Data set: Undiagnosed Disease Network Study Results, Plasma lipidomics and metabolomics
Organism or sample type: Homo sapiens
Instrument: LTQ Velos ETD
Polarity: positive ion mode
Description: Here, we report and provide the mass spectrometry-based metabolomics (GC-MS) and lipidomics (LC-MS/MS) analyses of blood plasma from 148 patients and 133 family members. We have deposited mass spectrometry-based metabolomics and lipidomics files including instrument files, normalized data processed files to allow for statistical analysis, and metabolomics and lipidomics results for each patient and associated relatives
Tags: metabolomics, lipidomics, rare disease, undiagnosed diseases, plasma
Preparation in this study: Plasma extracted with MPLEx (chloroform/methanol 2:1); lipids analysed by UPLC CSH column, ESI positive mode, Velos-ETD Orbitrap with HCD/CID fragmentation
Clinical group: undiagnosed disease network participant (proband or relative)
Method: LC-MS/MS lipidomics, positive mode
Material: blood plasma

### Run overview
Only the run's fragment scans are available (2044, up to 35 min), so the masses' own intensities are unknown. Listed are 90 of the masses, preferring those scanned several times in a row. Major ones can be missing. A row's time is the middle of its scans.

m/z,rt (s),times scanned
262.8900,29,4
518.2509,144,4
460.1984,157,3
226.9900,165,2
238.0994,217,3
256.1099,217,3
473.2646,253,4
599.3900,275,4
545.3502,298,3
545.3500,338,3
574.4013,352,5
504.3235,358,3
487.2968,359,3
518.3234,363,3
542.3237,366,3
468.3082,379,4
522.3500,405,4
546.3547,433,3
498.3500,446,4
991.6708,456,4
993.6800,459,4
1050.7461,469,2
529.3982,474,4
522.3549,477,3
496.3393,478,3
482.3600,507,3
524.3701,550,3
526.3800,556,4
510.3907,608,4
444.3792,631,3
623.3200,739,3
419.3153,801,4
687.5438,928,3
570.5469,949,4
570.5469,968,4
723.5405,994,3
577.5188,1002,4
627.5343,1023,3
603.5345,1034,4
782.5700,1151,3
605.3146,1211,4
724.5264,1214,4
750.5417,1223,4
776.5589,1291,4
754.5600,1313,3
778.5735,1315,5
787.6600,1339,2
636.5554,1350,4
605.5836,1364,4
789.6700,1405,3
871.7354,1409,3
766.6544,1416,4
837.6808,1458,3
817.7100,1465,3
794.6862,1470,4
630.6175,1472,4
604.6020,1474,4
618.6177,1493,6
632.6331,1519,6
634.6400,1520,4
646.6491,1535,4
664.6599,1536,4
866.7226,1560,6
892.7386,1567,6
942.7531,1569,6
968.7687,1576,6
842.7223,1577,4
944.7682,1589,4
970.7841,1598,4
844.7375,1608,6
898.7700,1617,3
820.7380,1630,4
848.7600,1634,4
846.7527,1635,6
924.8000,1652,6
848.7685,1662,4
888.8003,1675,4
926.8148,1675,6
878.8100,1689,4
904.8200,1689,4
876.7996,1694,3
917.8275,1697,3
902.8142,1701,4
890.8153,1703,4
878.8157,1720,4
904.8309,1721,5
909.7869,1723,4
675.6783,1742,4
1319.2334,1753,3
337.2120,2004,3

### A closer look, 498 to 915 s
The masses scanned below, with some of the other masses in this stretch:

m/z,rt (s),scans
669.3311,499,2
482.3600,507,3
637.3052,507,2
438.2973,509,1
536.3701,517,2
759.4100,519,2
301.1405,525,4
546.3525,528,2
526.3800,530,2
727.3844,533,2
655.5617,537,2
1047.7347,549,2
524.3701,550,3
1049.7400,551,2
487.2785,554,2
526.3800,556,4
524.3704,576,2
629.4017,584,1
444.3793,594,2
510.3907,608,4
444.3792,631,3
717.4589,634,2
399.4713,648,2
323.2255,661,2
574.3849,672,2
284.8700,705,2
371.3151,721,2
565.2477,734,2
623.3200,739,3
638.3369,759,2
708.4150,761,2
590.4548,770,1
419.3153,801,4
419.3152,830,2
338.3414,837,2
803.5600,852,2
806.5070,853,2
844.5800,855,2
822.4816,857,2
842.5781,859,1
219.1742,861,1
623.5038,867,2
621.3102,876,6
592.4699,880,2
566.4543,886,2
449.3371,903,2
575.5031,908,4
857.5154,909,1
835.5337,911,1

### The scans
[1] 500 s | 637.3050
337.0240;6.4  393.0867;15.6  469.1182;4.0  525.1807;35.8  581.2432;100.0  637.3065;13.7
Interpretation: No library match. Tentative formulas, best first: C33H51O8P2+ 0.39. Neutral losses: C4H8 to 581.2432.

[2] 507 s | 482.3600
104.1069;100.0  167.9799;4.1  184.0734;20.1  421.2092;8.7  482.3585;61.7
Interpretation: Probably LPC O-16:0, C24H52NO6P, as [M+H]+. (p = 0.83).
Assigned peaks:
- 104.1069: C5H14NO+
- 184.0734: C5H15NO4P+
- 482.3585: precursor

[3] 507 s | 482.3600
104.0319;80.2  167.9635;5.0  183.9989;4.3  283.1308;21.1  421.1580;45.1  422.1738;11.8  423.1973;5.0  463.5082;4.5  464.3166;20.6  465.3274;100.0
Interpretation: Best ion formula, uncertain: C24H53NO6P+. A better scan would help confirm this. Much of the strong signal is not assigned to this ion.

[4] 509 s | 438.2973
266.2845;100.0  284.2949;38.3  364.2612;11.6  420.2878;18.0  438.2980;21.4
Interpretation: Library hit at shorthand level: LPE O-16:1 | C21H44NO6P | [M+H]+. Class: ether lysophosphatidylethanolamine.
Assigned peaks:
- 266.2845: C18H36N+
- 284.2949: C18H38NO+
- 364.2612: C18H39NO4P+ loss of C3H6O2
- 420.2878: C21H43NO5P+ loss of H2O
- 438.2980: precursor

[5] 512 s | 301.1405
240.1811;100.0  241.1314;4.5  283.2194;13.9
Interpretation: Best ion formula, uncertain: C16H22NaO4+. Another ion of the same compound would help confirm this. Much of the strong signal is not assigned to this ion.

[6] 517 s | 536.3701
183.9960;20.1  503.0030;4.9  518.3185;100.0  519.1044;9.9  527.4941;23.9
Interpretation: Ion formula C27H55NO7P+; adduct and structure open. A better scan would help confirm this. Much of the strong signal is not assigned to this ion.

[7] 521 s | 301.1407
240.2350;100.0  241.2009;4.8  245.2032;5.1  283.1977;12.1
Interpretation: Ion formula C16H22NaO4+; adduct and structure open. Another ion of the same compound would help confirm this. Much of the strong signal is not assigned to this ion.

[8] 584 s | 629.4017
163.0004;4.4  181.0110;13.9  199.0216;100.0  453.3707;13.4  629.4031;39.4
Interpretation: Ion C35H58NaO8+, likely [M+Na]+ of C35H58O8; structure open. (p = 0.95).
Assigned peaks:
- 163.0004: C6H4NaO4+
- 181.0110: C6H6NaO5+
- 199.0216: C6H8NaO6+
- 453.3707: C29H50NaO2+
- 629.4031: precursor
Chance of each structure for C35H58O8 [M+Na]+:
- Cc1c(C)c2c(c(C)c1OC1OC(C(=O)O)C(O)C(O)C1O)CCC(C)(CCCC(C)CCCC(C)CCCC(C)C)O2 (in silico), p=0.14
- not listed, p=0.86

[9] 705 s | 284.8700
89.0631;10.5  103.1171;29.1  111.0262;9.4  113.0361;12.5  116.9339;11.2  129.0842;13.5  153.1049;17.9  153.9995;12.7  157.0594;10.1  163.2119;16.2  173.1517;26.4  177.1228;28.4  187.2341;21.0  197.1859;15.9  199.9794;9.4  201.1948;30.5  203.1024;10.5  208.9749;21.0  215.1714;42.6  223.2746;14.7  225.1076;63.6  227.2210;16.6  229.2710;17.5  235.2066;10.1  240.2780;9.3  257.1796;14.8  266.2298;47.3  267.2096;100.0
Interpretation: Likely inorganic or metal-containing ion. A better scan would help confirm this. (p = 0.78)

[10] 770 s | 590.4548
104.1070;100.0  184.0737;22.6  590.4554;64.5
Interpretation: Tentatively the lipid LPC O-24:2 (C32H64NO6P, [M+H]+). (p = 0.67).
Assigned peaks:
- 104.1070: C5H14NO+
- 184.0737: C5H15NO4P+
- 590.4554: precursor

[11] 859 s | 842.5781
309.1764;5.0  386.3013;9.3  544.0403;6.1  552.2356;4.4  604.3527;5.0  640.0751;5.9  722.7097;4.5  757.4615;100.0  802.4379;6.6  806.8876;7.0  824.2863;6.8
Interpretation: Best ion formula, uncertain: C50H76N5O6+. Another ion of the same compound would help confirm this. Much of the strong signal is not assigned to this ion.

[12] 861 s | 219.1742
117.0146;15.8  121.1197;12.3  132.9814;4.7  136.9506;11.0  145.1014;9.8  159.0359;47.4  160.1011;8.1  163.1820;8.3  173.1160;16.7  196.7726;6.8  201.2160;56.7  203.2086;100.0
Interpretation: Best ion formula, uncertain: C15H23O+. A better scan would help confirm this. Much of the strong signal is not assigned to this ion.

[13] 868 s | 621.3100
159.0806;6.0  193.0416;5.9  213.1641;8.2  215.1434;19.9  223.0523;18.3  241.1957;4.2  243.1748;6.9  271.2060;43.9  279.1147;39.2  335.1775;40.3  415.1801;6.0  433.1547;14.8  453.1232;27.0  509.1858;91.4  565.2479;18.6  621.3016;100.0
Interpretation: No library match. Tentative formulas, best first: C33H51O7P2+ 0.31. Neutral losses: C4H8 to 565.2479.

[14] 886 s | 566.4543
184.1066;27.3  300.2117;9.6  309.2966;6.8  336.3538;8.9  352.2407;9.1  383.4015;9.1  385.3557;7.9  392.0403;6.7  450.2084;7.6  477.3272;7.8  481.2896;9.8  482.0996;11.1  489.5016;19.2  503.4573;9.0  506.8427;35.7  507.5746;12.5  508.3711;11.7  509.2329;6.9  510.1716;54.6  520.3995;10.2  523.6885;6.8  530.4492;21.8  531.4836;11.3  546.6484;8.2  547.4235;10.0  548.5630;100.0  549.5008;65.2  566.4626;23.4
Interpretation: Ion formula C30H65NO6P+; adduct and structure open. A better scan would help confirm this. Much of the strong signal is not assigned to this ion.

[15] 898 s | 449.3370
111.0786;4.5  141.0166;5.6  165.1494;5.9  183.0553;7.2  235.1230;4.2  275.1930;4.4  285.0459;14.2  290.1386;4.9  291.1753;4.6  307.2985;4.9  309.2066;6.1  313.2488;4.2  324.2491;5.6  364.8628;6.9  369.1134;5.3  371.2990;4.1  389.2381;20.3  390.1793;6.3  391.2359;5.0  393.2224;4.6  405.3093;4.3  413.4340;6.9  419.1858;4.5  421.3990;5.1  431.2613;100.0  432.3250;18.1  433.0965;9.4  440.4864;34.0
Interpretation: Best ion formula, uncertain: C26H45N2O4+. A better scan would help confirm this. Much of the strong signal is not assigned to this ion.

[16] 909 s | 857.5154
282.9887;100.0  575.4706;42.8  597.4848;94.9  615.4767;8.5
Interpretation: Ion formula C43H79NaO13P+; adduct and structure open. A better scan would help confirm this.

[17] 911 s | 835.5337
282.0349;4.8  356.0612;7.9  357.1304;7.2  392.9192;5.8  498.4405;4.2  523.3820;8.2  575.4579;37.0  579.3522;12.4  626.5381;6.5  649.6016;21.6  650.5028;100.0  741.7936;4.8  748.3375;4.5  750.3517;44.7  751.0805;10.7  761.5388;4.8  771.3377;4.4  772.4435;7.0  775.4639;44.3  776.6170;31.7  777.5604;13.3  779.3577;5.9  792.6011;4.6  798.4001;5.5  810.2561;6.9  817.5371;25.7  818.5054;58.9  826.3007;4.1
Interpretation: Best ion formula, uncertain: C48H76NaO10+. A better scan would help confirm this.

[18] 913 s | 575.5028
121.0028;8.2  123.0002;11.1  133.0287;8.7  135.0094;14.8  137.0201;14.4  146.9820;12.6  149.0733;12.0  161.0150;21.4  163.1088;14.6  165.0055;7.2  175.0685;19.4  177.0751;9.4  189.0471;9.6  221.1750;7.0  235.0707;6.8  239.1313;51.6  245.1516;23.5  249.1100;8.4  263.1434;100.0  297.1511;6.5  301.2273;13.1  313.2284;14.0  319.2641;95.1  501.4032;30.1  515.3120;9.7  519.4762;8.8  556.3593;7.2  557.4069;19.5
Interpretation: Best ion formula, uncertain: C37H67O4+.

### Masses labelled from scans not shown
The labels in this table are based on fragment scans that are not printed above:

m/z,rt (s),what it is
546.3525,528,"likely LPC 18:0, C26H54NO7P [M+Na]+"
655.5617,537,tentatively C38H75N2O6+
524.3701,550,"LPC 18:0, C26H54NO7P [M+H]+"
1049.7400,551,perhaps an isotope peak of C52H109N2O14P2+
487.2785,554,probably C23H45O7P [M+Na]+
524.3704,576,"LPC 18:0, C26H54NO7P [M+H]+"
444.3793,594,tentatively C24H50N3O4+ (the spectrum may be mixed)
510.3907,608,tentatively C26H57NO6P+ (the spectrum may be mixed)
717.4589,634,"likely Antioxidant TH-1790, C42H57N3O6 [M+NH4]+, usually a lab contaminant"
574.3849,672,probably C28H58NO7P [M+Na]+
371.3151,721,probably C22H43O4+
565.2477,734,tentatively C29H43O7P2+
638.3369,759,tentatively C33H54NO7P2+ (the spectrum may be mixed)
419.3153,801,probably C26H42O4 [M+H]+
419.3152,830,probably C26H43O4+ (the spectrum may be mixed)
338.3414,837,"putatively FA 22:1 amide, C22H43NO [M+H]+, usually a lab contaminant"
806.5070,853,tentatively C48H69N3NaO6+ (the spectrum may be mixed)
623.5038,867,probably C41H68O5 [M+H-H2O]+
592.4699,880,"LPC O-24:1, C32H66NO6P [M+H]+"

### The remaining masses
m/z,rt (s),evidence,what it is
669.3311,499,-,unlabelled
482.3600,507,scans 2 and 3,"likely LPC O-16:0, C24H52NO6P [M+H]+"
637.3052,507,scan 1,unlabelled
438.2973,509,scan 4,"putatively LPE O-16:1, C21H44NO6P [M+H]+"
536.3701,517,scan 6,probably C27H55NO7P+ (the spectrum may be mixed)
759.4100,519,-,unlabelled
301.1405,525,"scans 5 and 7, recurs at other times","tentatively C16H22NaO4+ (the spectrum may be mixed) (perhaps background, or a peak's tail)"
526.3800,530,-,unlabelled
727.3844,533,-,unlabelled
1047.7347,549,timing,probably [2M+H]+ of the molecule that gives 524.3701 (LPC 18:0)
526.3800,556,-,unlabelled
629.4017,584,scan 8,probably C35H58O8 [M+Na]+
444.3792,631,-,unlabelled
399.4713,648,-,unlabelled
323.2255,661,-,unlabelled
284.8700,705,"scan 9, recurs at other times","probably an inorganic or metal-containing ion (perhaps background, or a peak's tail)"
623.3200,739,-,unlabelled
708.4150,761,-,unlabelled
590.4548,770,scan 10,"tentatively LPC O-24:2, C32H64NO6P [M+H]+"
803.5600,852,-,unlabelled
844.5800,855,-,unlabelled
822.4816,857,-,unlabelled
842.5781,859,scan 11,tentatively C50H76N5O6+ (the spectrum may be mixed)
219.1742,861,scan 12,tentatively C15H23O+ (the spectrum may be mixed)
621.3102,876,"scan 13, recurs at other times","unlabelled (perhaps background, or a peak's tail)"
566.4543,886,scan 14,probably C30H65NO6P+ (the spectrum may be mixed)
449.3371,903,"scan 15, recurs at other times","tentatively C26H45N2O4+ (the spectrum may be mixed) (perhaps background, or a peak's tail)"
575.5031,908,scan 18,tentatively C37H67O4+
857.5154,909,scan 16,probably C43H79NaO13P+
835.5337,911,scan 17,tentatively C48H76NaO10+

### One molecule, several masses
- At 550 s, 2 masses probably come from one molecule, LPC 18:0 (C26H54NO7P): 524.3701 [M+H]+ and 1047.7347 [2M+H]+.